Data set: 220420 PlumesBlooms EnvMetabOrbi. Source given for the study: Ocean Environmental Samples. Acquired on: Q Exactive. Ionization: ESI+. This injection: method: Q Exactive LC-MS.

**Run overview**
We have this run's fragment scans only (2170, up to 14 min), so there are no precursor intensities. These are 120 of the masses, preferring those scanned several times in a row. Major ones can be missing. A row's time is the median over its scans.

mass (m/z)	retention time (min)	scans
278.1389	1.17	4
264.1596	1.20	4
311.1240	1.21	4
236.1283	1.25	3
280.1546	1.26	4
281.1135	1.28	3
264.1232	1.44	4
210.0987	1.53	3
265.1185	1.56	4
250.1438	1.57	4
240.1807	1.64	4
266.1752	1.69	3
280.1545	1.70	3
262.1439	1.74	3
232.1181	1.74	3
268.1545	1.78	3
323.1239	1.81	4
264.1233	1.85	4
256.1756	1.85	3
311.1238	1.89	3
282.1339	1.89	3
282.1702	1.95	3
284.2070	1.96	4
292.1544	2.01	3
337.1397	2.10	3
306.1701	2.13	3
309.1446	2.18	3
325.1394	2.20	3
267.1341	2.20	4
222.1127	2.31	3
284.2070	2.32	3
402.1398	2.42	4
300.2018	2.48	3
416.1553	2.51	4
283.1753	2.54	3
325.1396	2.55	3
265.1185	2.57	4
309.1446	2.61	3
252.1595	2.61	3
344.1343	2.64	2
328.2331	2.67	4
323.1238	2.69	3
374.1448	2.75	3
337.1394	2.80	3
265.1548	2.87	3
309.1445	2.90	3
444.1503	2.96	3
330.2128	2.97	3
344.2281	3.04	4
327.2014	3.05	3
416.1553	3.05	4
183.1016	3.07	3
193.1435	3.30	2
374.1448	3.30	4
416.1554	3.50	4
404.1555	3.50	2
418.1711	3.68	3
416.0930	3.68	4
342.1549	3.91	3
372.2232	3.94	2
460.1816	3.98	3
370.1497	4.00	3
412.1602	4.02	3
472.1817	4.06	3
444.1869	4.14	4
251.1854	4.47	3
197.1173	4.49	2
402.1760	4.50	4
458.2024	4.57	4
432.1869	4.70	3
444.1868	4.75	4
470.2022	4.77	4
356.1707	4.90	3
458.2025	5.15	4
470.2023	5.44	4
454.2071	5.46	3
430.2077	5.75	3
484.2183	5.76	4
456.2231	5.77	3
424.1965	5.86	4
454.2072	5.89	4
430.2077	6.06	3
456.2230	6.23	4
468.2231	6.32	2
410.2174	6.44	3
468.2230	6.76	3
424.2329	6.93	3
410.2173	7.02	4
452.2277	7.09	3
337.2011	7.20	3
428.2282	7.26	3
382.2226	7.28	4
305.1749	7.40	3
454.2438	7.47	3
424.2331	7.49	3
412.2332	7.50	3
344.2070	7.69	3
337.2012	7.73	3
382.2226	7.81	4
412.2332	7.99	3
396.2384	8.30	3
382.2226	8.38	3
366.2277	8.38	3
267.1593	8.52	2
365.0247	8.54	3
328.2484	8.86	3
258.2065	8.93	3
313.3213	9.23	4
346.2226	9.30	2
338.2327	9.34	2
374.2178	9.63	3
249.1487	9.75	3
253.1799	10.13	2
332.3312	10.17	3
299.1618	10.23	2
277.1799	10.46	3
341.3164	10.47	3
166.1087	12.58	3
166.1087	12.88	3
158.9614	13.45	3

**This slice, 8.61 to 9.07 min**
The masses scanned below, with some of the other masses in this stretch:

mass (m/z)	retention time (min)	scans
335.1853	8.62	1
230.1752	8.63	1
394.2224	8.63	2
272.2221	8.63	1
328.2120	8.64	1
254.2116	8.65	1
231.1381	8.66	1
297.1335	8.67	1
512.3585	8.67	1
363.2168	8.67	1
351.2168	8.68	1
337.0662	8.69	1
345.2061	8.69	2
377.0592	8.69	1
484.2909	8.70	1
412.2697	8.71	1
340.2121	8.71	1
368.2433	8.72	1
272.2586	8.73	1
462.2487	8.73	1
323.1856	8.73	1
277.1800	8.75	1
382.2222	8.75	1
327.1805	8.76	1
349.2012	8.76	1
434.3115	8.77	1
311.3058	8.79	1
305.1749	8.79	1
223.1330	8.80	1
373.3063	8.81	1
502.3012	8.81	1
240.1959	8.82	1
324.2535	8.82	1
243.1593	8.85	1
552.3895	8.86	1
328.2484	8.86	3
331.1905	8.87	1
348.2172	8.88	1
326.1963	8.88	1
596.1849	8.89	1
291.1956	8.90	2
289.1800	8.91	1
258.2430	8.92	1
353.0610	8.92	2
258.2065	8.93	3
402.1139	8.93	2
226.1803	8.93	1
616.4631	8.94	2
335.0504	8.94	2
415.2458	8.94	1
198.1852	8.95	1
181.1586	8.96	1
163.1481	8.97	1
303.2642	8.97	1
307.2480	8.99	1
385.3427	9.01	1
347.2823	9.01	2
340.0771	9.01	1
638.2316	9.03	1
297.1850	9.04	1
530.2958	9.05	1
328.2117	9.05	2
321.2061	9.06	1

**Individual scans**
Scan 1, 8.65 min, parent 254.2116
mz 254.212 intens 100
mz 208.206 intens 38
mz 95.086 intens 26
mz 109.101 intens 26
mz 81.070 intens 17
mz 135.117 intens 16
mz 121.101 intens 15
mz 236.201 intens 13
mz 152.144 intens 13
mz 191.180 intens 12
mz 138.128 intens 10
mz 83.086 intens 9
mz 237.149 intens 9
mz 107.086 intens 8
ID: Ion formula C15H28NO2+; adduct and structure open. (p = 0.99).
Peak formulas, by exact mass:
  254.212: C15H28NO2+ precursor
  236.201: C15H26NO+ (H2O lost)
  208.206: C14H26N+ (CH2O2 lost)
  191.180: C14H23+ (CH5NO2 lost)
  152.144: C10H18N+
  138.128: C9H16N+
  135.117: C10H15+
  121.101: C9H13+
  109.101: C8H13+
  107.086: C8H11+
  95.086: C7H11+
  83.086: C6H11+
  81.070: C6H9+

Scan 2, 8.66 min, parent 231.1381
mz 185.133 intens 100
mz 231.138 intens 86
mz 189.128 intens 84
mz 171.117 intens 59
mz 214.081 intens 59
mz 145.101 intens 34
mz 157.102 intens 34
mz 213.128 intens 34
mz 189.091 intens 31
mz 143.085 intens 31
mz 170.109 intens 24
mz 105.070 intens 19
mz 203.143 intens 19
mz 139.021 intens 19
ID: Ion formula C15H19O2+; adduct and structure open. (p = 1.00).
Peak formulas, by exact mass:
  231.138: C15H19O2+ precursor
  213.128: C15H17O+ (H2O lost)
  203.143: C14H19O+ (CO lost)
  189.128: C13H17O+ (C2H2O lost)
  189.091: C12H13O2+ (C3H6 lost)
  185.133: C14H17+ (CH2O2 lost)
  171.117: C13H15+ (C2H4O2 lost)
  170.109: C13H14+•
  157.102: C12H13+ (C3H6O2 lost)
  145.101: C11H13+ (C4H6O2 lost)
  143.085: C11H11+ (C4H8O2 lost)
  105.070: C8H9+

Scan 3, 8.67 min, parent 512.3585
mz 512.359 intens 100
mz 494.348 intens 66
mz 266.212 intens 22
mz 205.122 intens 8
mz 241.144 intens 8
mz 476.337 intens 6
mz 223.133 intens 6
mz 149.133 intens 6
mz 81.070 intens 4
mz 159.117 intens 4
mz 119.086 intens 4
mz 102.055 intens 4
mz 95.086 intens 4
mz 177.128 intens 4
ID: Likely formula C28H49NO7 ([M+H]+, ion C28H50NO7+). (p = 0.84).
Peak formulas, by exact mass:
  512.359: C28H50NO7+ precursor
  494.348: C28H48NO6+ (H2O lost)
  476.337: C28H46NO5+ (2 H2O lost)
  266.212: C16H28NO2+
  241.144: C13H21O4+
  223.133: C13H19O3+
  205.122: C13H17O2+
  177.128: C12H17O+
  159.117: C12H15+
  149.133: C11H17+
  119.086: C9H11+
  102.055: C4H8NO2+
  95.086: C7H11+
  81.070: C6H9+

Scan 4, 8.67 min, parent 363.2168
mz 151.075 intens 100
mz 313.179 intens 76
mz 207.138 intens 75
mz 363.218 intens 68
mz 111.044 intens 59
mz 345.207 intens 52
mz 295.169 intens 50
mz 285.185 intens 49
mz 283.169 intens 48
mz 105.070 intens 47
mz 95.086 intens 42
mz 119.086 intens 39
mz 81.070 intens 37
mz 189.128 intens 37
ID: Ion formula C21H31O5+; adduct and structure open. (p = 0.99).
Peak formulas, by exact mass:
  363.218: C21H31O5+ precursor
  345.207: C21H29O4+ (H2O lost)
  313.179: C20H25O3+
  295.169: C20H23O2+
  285.185: C19H25O2+ (C2H6O3 lost)
  283.169: C19H23O2+
  207.138: C13H19O2+
  189.128: C13H17O+
  151.075: C9H11O2+
  119.086: C9H11+
  111.044: C6H7O2+
  105.070: C8H9+
  95.086: C7H11+
  81.070: C6H9+

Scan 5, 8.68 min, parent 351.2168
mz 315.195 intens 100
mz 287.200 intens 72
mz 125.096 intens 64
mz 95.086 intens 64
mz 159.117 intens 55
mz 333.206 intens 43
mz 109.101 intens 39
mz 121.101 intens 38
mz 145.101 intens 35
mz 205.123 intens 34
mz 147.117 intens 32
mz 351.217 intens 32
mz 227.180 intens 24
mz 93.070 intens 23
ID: Ion formula C20H31O5+; adduct and structure open. (p = 1.00).
Peak formulas, by exact mass:
  351.217: C20H31O5+ precursor
  333.206: C20H29O4+ (H2O lost)
  315.195: C20H27O3+ (2 H2O lost)
  287.200: C19H27O2+ (CH2O2 + H2O lost)
  227.180: C17H23+
  205.123: C13H17O2+
  159.117: C12H15+
  147.117: C11H15+
  145.101: C11H13+
  125.096: C8H13O+
  121.101: C9H13+
  109.101: C8H13+
  95.086: C7H11+
  93.070: C7H9+

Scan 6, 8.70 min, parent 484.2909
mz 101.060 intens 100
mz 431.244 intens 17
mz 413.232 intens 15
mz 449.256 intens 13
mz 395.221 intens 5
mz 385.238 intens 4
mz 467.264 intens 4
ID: Likely formula C25H38O8 ([M+NH4]+, ion C25H42NO8+). (p = 0.94).
Peak formulas, by exact mass:
  467.264: C25H39O8+ (NH3 lost)
  431.244: C25H35O6+ (2 H2O + NH3 lost)
  413.232: C25H33O5+
  395.221: C25H31O4+
  385.238: C24H33O4+
  101.060: C5H9O2+

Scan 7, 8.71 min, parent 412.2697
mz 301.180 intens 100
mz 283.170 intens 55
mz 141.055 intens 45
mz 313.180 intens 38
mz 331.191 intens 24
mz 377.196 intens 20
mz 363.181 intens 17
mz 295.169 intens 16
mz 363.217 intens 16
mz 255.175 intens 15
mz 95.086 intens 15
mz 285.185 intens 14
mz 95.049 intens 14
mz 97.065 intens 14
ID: Likely formula C22H34O6 ([M+NH4]+, ion C22H38NO6+). (p = 0.92).
Peak formulas, by exact mass:
  363.217: C21H31O5+
  331.191: C20H27O4+
  313.180: C20H25O3+
  301.180: C19H25O3+
  295.169: C20H23O2+
  285.185: C19H25O2+
  283.170: C19H23O2+
  141.055: C7H9O3+
  97.065: C6H9O+
  95.086: C7H11+
  95.049: C6H7O+

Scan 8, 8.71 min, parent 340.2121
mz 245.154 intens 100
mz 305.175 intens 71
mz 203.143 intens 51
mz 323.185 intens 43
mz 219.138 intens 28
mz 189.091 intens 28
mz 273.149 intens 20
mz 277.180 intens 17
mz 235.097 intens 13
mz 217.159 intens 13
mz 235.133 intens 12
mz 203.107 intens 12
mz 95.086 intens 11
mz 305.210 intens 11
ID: Likely formula C18H26O5 ([M+NH4]+, ion C18H30NO5+). (p = 0.99).
Peak formulas, by exact mass:
  323.185: C18H27O5+ (NH3 lost)
  305.175: C18H25O4+ (H2O + NH3 lost)
  277.180: C17H25O3+ (CH5NO2 lost)
  273.149: C17H21O3+
  245.154: C16H21O2+
  235.133: C14H19O3+
  219.138: C14H19O2+
  217.159: C15H21O+
  203.143: C14H19O+
  95.086: C7H11+

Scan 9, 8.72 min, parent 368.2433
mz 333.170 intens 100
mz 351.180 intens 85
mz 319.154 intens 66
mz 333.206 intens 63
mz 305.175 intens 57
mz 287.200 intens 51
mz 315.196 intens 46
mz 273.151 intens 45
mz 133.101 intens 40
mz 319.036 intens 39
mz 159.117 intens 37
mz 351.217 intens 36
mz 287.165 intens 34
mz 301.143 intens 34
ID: Likely formula C20H30O5 ([M+NH4]+, ion C20H34NO5+). (p = 0.91).
Peak formulas, by exact mass:
  351.217: C20H31O5+ (NH3 lost)
  333.206: C20H29O4+ (H2O + NH3 lost)
  315.196: C20H27O3+ (2 H2O + NH3 lost)
  305.175: C18H25O4+
  287.200: C19H27O2+
  287.165: C18H23O3+
  159.117: C12H15+
  133.101: C10H13+

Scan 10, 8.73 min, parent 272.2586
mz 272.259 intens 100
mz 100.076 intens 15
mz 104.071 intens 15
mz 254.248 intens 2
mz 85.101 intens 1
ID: Likely formula C16H33NO2 ([M+H]+, ion C16H34NO2+). (p = 0.92).
Peak formulas, by exact mass:
  272.259: C16H34NO2+ precursor
  254.248: C16H32NO+ (H2O lost)
  104.071: C4H10NO2+
  100.076: C5H10NO+
  85.101: C6H13+

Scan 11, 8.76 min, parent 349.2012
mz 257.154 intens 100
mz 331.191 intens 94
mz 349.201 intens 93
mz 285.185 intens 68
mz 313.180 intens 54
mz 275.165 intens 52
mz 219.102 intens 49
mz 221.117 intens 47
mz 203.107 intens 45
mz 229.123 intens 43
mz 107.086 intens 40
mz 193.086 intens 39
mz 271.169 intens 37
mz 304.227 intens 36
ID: Likely formula C20H28O5 ([M+H]+, ion C20H29O5+). (p = 0.87).
Peak formulas, by exact mass:
  349.201: C20H29O5+ precursor
  331.191: C20H27O4+ (H2O lost)
  313.180: C20H25O3+ (2 H2O lost)
  285.185: C19H25O2+ (CH2O2 + H2O lost)
  275.165: C17H23O3+ (C3H6O2 lost)
  271.169: C18H23O2+ (C2H6O3 lost)
  257.154: C17H21O2+ (C3H8O3 lost)
  229.123: C15H17O2+
  221.117: C13H17O3+
  219.102: C13H15O3+
  203.107: C13H15O2+
  193.086: C11H13O3+
  107.086: C8H11+

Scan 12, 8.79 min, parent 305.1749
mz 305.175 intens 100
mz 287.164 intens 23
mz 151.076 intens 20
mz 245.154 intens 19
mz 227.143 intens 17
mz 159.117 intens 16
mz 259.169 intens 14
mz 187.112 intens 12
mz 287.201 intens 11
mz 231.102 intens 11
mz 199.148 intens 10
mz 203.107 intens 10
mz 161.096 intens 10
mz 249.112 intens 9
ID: Appears at about the same time as scan 8, and together they fit one molecule, C18H26O5, as [M+NH4]+ there and [M+H-H2O]+ here. The ion is then C18H25O4+.
Peak formulas, by exact mass:
  305.175: C18H25O4+ precursor
  287.164: C18H23O3+ (H2O lost)
  259.169: C17H23O2+ (CH2O2 lost)
  249.112: C14H17O4+ (C4H8 lost)
  245.154: C16H21O2+ (C2H4O2 lost)
  231.102: C14H15O3+ (C4H10O lost)
  227.143: C16H19O+ (C2H6O3 lost)
  203.107: C13H15O2+
  199.148: C15H19+
  187.112: C13H15O+
  161.096: C11H13O+
  159.117: C12H15+
  151.076: C9H11O2+

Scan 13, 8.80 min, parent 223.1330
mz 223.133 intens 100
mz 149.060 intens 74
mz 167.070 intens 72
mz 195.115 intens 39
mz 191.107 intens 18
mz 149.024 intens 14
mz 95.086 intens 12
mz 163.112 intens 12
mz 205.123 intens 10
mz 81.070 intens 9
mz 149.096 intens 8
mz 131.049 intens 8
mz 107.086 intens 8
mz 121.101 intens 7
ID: Ion formula C13H19O3+; adduct and structure open. (p = 1.00).
Peak formulas, by exact mass:
  223.133: C13H19O3+ precursor
  205.123: C13H17O2+ (H2O lost)
  191.107: C12H15O2+ (CH4O lost)
  167.070: C9H11O3+ (C4H8 lost)
  163.112: C11H15O+ (C2H4O2 lost)
  149.096: C10H13O+ (C3H6O2 lost)
  149.060: C9H9O2+ (C4H10O lost)
  121.101: C9H13+
  107.086: C8H11+
  95.086: C7H11+
  81.070: C6H9+

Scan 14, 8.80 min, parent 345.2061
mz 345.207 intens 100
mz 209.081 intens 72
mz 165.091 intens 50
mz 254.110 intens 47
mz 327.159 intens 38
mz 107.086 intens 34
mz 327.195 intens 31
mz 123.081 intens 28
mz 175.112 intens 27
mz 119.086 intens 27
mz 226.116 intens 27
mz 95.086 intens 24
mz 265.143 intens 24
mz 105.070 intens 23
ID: Ion formula C21H29O4+; adduct and structure open. (p = 1.00).
Possible structures for C21H28O4 [M+H]+ (probability):
  21-hydroxypregn-4-ene-3,11,20-trione, CC12CCC(=O)C=C1CCC1C2C(=O)CC2(C)C(C(=O)CO)CCC12 0.16
  CC1=C2C(O)C(=O)OC3CC4C(C)(C)C(=O)C=CC4(C)C(CC1)C23C 0.08
  something else 0.76
Peak formulas, by exact mass:
  345.207: C21H29O4+ precursor
  327.195: C21H27O3+ (H2O lost)
  209.081: C11H13O4+
  175.112: C12H15O+
  165.091: C10H13O2+
  123.081: C8H11O+
  119.086: C9H11+
  107.086: C8H11+
  105.070: C8H9+
  95.086: C7H11+

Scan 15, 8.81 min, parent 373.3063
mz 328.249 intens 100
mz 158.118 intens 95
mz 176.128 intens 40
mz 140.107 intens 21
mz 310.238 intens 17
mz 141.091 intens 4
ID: Ion formula probably C20H41N2O4+. (p = 0.71).
Peak formulas, by exact mass:
  328.249: C18H34NO4+ (C2H7N lost)
  310.238: C18H32NO3+
  176.128: C8H18NO3+
  158.118: C8H16NO2+
  141.091: C8H13O2+
  140.107: C8H14NO+

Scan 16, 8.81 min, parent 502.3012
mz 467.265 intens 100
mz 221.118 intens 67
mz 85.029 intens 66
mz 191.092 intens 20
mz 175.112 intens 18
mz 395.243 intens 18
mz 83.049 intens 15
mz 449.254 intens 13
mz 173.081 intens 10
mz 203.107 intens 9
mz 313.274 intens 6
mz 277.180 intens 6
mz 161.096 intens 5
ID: Likely formula C25H40O9 ([M+NH4]+, ion C25H44NO9+). (p = 0.90).
Peak formulas, by exact mass:
  467.265: C25H39O8+ (H2O + NH3 lost)
  449.254: C25H37O7+ (2 H2O + NH3 lost)
  395.243: C22H35O6+
  313.274: C19H37O3+
  277.180: C17H25O3+
  221.118: C13H17O3+
  203.107: C13H15O2+
  191.092: C8H15O5+
  175.112: C12H15O+
  173.081: C8H13O4+
  161.096: C11H13O+
  85.029: C4H5O2+
  83.049: C5H7O+

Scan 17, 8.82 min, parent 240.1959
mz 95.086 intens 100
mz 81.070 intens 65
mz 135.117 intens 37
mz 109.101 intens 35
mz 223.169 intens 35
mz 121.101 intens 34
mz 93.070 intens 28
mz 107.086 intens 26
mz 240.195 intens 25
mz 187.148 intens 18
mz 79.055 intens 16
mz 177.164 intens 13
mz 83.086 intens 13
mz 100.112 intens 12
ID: Ion formula C14H26NO2+; adduct and structure open. (p = 0.99).
Peak formulas, by exact mass:
  240.195: C14H26NO2+ precursor
  223.169: C14H23O2+ (NH3 lost)
  187.148: C14H19+ (2 H2O + NH3 lost)
  177.164: C13H21+ (CH5NO2 lost)
  135.117: C10H15+
  121.101: C9H13+
  109.101: C8H13+
  107.086: C8H11+
  95.086: C7H11+
  93.070: C7H9+
  83.086: C6H11+
  81.070: C6H9+
  79.055: C6H7+

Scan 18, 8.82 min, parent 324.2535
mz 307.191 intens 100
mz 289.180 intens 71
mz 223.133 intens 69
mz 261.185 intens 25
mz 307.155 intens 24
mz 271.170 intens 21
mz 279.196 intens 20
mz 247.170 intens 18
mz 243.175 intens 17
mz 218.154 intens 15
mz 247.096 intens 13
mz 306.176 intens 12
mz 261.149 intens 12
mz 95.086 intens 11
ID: Ion formula probably C19H34NO3+. Some main peaks are unassigned, so the spectrum may be mixed.

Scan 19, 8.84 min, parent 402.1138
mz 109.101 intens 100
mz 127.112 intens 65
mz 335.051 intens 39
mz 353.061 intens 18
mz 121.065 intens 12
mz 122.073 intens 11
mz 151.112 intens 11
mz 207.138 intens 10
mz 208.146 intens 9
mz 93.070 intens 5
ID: Low-mass fragments fit 151.112 C10H15O+, 127.112 C8H15O+, 121.065 C8H9O+, 109.101 C8H13+. Candidate ion formulas, none certain: C15H20N3O10+ 0.18.

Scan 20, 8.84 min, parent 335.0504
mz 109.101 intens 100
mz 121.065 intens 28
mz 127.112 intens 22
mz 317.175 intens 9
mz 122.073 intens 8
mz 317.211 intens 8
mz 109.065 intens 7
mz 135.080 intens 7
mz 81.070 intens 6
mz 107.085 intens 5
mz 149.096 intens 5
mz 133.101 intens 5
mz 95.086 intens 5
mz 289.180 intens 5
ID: Low-mass fragments fit 133.101 C10H13+, 127.112 C8H15O+, 121.065 C8H9O+, 109.101 C8H13+, 109.065 C7H9O+, 107.085 C8H11+, 95.086 C7H11+, 81.070 C6H9+. Candidate ion formulas, none certain: C17H16ClO3S+ 0.14.

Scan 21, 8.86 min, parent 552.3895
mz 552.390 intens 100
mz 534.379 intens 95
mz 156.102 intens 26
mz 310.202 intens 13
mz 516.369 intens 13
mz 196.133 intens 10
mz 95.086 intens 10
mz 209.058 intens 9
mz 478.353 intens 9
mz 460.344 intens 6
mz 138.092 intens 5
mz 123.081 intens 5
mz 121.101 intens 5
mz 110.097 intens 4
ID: Ion formula C31H54NO7+; adduct and structure open. (p = 0.98).
Peak formulas, by exact mass:
  552.390: C31H54NO7+ precursor
  534.379: C31H52NO6+ (H2O lost)
  516.369: C31H50NO5+ (2 H2O lost)
  478.353: C28H48NO5+ (C3H6O2 lost)
  310.202: C17H28NO4+
  196.133: C11H18NO2+
  156.102: C8H14NO2+
  138.092: C8H12NO+
  123.081: C8H11O+
  121.101: C9H13+
  110.097: C7H12N+
  95.086: C7H11+

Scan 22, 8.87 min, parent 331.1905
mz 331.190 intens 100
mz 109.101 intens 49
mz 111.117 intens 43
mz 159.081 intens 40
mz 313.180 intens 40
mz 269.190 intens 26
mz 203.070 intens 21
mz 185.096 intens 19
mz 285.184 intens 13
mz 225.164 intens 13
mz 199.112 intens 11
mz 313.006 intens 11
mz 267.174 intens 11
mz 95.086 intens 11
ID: Ion formula C20H27O4+; adduct and structure open. (p = 1.00).
Peak formulas, by exact mass:
  331.190: C20H27O4+ precursor
  313.180: C20H25O3+ (H2O lost)
  269.190: C19H25O+ (CH2O3 lost)
  267.174: C19H23O+ (CH2O2 + H2O lost)
  225.164: C17H21+
  203.070: C12H11O3+
  199.112: C14H15O+
  185.096: C13H13O+
  159.081: C11H11O+
  111.117: C8H15+
  109.101: C8H13+
  95.086: C7H11+

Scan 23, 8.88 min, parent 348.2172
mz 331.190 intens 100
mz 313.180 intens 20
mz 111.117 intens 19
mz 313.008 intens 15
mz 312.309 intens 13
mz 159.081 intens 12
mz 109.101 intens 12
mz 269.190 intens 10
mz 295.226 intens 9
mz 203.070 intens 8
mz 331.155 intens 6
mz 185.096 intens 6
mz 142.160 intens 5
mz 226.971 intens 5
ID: Likely formula C20H26O4 ([M+NH4]+, ion C20H30NO4+). (p = 0.95).
Peak formulas, by exact mass:
  331.190: C20H27O4+ (NH3 lost)
  313.180: C20H25O3+ (H2O + NH3 lost)
  269.190: C19H25O+ (CH5NO3 lost)
  203.070: C12H11O3+
  185.096: C13H13O+
  159.081: C11H11O+
  111.117: C8H15+
  109.101: C8H13+

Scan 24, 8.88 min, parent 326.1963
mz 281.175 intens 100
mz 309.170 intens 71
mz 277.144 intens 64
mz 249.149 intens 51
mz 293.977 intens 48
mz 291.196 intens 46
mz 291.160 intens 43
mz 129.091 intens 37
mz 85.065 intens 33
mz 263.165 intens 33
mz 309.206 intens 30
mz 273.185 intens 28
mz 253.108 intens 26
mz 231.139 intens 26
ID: Likely formula C17H24O5 ([M+NH4]+, ion C17H28NO5+). (p = 0.96).
Peak formulas, by exact mass:
  309.170: C17H25O5+ (NH3 lost)
  291.160: C17H23O4+ (H2O + NH3 lost)
  281.175: C16H25O4+ (CH3NO lost)
  277.144: C16H21O4+
  263.165: C16H23O3+ (CH5NO2 lost)
  253.108: C13H17O5+ (C4H11N lost)
  249.149: C15H21O3+ (C2H7NO2 lost)
  231.139: C15H19O2+
  129.091: C7H13O2+
  85.065: C5H9O+

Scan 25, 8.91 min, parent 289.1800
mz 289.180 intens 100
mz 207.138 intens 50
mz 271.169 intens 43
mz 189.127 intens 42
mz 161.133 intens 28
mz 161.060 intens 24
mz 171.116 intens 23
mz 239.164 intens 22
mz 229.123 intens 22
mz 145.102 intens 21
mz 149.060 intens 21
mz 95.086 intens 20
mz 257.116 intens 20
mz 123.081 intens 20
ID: Ion formula C18H25O3+; adduct and structure open. (p = 1.00).
Peak formulas, by exact mass:
  289.180: C18H25O3+ precursor
  271.169: C18H23O2+ (H2O lost)
  239.164: C14H23O3+ (C4H2 lost)
  229.123: C15H17O2+ (C3H8O lost)
  207.138: C13H19O2+ (C5H6O lost)
  189.127: C13H17O+
  171.116: C13H15+
  161.133: C12H17+
  161.060: C10H9O2+
  149.060: C9H9O2+
  145.102: C11H13+
  123.081: C8H11O+
  95.086: C7H11+

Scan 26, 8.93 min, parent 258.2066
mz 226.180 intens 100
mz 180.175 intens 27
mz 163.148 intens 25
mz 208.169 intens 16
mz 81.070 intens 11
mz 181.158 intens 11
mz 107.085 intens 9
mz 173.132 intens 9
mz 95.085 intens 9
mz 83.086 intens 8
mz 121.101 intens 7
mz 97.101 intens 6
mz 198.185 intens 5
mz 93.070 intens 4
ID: Ion formula C14H28NO3+; adduct and structure open. (p = 1.00). Class: Fatty Acyls.
Peak formulas, by exact mass:
  226.180: C13H24NO2+ (CH4O lost)
  208.169: C13H22NO+
  198.185: C12H24NO+ (C2H4O2 lost)
  181.158: C12H21O+ (C2H7NO2 lost)
  180.175: C12H22N+ (C2H6O3 lost)
  173.132: C13H17+
  163.148: C12H19+
  121.101: C9H13+
  107.085: C8H11+
  97.101: C7H13+
  95.085: C7H11+
  93.070: C7H9+
  83.086: C6H11+
  81.070: C6H9+

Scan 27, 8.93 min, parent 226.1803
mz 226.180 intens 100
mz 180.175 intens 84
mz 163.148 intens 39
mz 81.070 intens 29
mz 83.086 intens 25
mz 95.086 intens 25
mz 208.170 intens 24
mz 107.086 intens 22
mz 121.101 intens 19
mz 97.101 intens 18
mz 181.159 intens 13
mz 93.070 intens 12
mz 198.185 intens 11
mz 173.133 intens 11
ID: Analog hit: Brassylic acid | O=C(O)CCCCCCCCCCCC(=O)O | [M+H-H2O]+ | delta -0.9840 | +HN -O. Ion formula C13H24NO2+. Probably O replaced by NH (such as acid to amide); the site is not known. The link is tentative.
Peak formulas, by exact mass:
  226.180: C13H24NO2+ precursor
  208.170: C13H22NO+ (H2O lost)
  181.159: C12H21O+ (CH3NO lost)
  180.175: C12H22N+ (CH2O2 lost)
  173.133: C13H17+ (2 H2O + NH3 lost)
  163.148: C12H19+ (CH5NO2 lost)
  121.101: C9H13+
  107.086: C8H11+
  97.101: C7H13+
  95.086: C7H11+
  93.070: C7H9+
  83.086: C6H11+
  81.070: C6H9+

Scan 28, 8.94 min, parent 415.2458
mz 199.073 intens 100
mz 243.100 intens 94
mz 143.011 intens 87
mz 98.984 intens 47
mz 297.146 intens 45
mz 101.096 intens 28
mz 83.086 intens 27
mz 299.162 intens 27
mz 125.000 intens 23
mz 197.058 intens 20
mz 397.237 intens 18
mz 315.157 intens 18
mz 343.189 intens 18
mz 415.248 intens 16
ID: C18H39O8P, [M+H]+: CCCCOCCOP(=O)(OCCOCCCC)OCCOCCC(C)O or an isomer (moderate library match).
Peak formulas, by exact mass:
  415.248: C18H40O8P+ precursor
  343.189: C14H32O7P+ (C4H8O lost)
  315.157: C12H28O7P+
  299.162: C12H28O6P+
  297.146: C12H26O6P+
  243.100: C8H20O6P+
  199.073: C6H16O5P+
  197.058: C6H14O5P+
  143.011: C2H8O5P+
  125.000: C2H6O4P+
  101.096: C6H13O+
  98.984: H4O4P+
  83.086: C6H11+

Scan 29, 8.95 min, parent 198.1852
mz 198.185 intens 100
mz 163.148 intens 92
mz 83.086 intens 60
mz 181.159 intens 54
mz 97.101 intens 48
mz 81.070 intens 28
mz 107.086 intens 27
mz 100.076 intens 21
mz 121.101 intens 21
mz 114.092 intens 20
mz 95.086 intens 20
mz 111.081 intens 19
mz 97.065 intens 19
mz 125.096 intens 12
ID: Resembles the [M+H-H2O]+ spectrum of 3-hydroxylauric acid (CCCCCCCCCC(O)CC(=O)O, m/z 199.1693); the precursor differs by +HN -O. That gives C12H24NO+. Probably O replaced by NH (such as acid to amide); the site is not known.
Peak formulas, by exact mass:
  198.185: C12H24NO+ precursor
  181.159: C12H21O+ (NH3 lost)
  163.148: C12H19+ (H2O + NH3 lost)
  125.096: C8H13O+ (C4H11N lost)
  121.101: C9H13+
  114.092: C6H12NO+ (C6H12 lost)
  111.081: C7H11O+ (C5H13N lost)
  107.086: C8H11+
  100.076: C5H10NO+ (C7H14 lost)
  97.101: C7H13+
  97.065: C6H9O+
  95.086: C7H11+
  83.086: C6H11+
  81.070: C6H9+

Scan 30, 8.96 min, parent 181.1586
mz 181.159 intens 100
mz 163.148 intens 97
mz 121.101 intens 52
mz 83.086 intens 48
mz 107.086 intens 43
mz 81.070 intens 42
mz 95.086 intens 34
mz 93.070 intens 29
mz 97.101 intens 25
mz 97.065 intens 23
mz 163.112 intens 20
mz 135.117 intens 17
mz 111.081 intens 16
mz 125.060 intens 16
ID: Ion formula C12H21O+; adduct and structure open. (p = 1.00).
Peak formulas, by exact mass:
  181.159: C12H21O+ precursor
  163.148: C12H19+ (H2O lost)
  135.117: C10H15+ (C2H6O lost)
  121.101: C9H13+ (C3H8O lost)
  111.081: C7H11O+ (C5H10 lost)
  107.086: C8H11+ (C4H10O lost)
  97.101: C7H13+ (C5H8O lost)
  97.065: C6H9O+ (C6H12 lost)
  95.086: C7H11+ (C5H10O lost)
  93.070: C7H9+ (C5H12O lost)
  83.086: C6H11+ (C6H10O lost)
  81.070: C6H9+

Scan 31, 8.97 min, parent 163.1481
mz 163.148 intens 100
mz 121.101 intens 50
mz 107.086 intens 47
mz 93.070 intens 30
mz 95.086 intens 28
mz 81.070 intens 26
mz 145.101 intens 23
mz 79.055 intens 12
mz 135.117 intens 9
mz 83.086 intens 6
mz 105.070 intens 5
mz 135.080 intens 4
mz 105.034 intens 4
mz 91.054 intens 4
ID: Ion formula C12H19+; adduct and structure open. Possibly formed in the source. (p = 1.00).
Peak formulas, by exact mass:
  163.148: C12H19+ precursor
  135.117: C10H15+ (C2H4 lost)
  121.101: C9H13+ (C3H6 lost)
  107.086: C8H11+ (C4H8 lost)
  105.070: C8H9+ (C4H10 lost)
  95.086: C7H11+ (C5H8 lost)
  93.070: C7H9+ (C5H10 lost)
  91.054: C7H7+ (C5H12 lost)
  83.086: C6H11+ (C6H8 lost)
  81.070: C6H9+ (C6H10 lost)
  79.055: C6H7+ (C6H12 lost)

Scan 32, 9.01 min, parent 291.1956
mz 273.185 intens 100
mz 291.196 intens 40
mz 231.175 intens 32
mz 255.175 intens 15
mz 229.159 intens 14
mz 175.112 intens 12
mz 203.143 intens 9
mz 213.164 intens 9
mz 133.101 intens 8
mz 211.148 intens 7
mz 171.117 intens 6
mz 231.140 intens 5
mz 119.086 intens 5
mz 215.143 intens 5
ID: Likely formula C18H26O3 ([M+H]+, ion C18H27O3+). (p = 0.97).
Peak formulas, by exact mass:
  291.196: C18H27O3+ precursor
  273.185: C18H25O2+ (H2O lost)
  255.175: C18H23O+ (2 H2O lost)
  231.175: C16H23O+ (C2H4O2 lost)
  229.159: C16H21O+ (C2H6O2 lost)
  215.143: C15H19O+ (C3H8O2 lost)
  213.164: C16H21+ (C2H6O3 lost)
  211.148: C16H19+
  203.143: C14H19O+ (C4H8O2 lost)
  175.112: C12H15O+
  171.117: C13H15+
  133.101: C10H13+
  119.086: C9H11+

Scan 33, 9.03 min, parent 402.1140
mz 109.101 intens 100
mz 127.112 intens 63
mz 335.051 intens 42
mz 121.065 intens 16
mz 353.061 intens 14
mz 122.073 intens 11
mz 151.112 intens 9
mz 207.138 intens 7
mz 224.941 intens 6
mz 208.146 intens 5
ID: Low-mass fragments fit 151.112 C10H15O+, 127.112 C8H15O+, 121.065 C8H9O+, 109.101 C8H13+. Candidate ion formulas, none certain: C15H20N3O10+ 0.46.

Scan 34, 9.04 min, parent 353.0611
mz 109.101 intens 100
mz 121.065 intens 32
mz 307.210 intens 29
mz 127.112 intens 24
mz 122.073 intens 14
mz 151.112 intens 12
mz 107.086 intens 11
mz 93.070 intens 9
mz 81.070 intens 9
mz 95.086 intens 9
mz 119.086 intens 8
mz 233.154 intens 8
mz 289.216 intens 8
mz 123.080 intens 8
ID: Low-mass fragments fit 151.112 C10H15O+, 127.112 C8H15O+, 123.080 C8H11O+, 121.065 C8H9O+, 119.086 C9H11+, 109.101 C8H13+, 107.086 C8H11+, 95.086 C7H11+, 93.070 C7H9+, 81.070 C6H9+. Candidate ion formulas, none certain: C14H18BrN4O2+ 0.08.

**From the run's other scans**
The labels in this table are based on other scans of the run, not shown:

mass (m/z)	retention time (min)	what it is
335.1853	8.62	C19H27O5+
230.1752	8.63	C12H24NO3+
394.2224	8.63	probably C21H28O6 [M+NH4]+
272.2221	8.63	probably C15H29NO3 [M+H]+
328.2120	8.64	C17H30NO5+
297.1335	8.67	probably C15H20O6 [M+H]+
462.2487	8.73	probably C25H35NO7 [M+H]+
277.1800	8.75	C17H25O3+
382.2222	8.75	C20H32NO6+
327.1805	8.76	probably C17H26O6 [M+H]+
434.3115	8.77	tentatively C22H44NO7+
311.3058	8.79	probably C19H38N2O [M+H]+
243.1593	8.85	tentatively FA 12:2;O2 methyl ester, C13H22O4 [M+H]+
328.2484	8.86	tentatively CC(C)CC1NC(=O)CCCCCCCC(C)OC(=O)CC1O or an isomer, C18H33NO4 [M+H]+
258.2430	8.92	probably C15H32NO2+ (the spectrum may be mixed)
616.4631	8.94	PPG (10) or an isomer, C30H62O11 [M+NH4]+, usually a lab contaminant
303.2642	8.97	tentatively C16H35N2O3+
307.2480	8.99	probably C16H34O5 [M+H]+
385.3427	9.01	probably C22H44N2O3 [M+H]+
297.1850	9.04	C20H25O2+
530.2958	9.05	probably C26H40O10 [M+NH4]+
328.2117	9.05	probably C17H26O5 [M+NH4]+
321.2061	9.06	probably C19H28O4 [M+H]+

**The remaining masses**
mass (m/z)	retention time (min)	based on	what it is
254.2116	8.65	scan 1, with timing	probably [M+H-H2O]+ of the molecule that gives 272.2221 (C15H29NO3)
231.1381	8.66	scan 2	C15H19O2+
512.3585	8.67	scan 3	probably C28H49NO7 [M+H]+
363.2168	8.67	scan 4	C21H31O5+
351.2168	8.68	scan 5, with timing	probably [M+H]+ of the molecule that gives 368.2433 (C20H30O5)
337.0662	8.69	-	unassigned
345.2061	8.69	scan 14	C21H29O4+
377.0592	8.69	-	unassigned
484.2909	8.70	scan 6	probably C25H38O8 [M+NH4]+
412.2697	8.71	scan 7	probably C22H34O6 [M+NH4]+
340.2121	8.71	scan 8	probably C18H26O5 [M+NH4]+
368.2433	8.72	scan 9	probably C20H30O5 [M+NH4]+
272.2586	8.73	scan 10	probably C16H33NO2 [M+H]+
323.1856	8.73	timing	probably [M+H]+ of the molecule that gives 340.2121 (C18H26O5)
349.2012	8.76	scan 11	probably C20H28O5 [M+H]+
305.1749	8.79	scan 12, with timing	probably [M+H-H2O]+ of the molecule that gives 340.2121 (C18H26O5)
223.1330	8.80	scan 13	C13H19O3+
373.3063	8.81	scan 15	tentatively C20H41N2O4+
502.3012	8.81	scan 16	probably C25H40O9 [M+NH4]+
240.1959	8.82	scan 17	C14H26NO2+
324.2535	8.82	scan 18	tentatively C19H34NO3+ (the spectrum may be mixed)
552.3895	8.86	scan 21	C31H54NO7+
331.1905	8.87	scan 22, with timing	probably [M+H]+ of the molecule that gives 348.2172 (C20H26O4)
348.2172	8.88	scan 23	probably C20H26O4 [M+NH4]+
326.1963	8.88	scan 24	probably C17H24O5 [M+NH4]+
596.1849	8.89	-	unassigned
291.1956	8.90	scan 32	probably C18H26O3 [M+H]+
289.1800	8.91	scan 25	C18H25O3+
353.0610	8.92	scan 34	unassigned
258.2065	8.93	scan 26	C14H28NO3+
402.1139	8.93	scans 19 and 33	unassigned
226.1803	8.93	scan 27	C13H24NO2+
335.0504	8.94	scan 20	unassigned
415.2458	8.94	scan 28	tentatively CCCCOCCOP(=O)(OCCOCCCC)OCCOCCC(C)O or an isomer, C18H39O8P [M+H]+, usually a lab contaminant
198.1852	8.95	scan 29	C12H24NO+
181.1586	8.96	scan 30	C12H21O+
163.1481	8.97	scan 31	C12H19+
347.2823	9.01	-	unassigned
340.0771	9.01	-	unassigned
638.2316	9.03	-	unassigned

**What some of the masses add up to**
- At 8.63 min, 2 masses probably come from one molecule, C15H29NO3: 272.2221 [M+H]+ and 254.2116 [M+H-H2O]+.
- At 8.71 min, 3 masses probably come from one molecule, C18H26O5: 340.2121 [M+NH4]+, 323.1856 [M+H]+ and 305.1749 [M+H-H2O]+.
- At 8.72 min, 2 masses probably come from one molecule, C20H30O5: 368.2433 [M+NH4]+ and 351.2168 [M+H]+.
- At 8.88 min, 2 masses probably come from one molecule, C20H26O4: 348.2172 [M+NH4]+ and 331.1905 [M+H]+.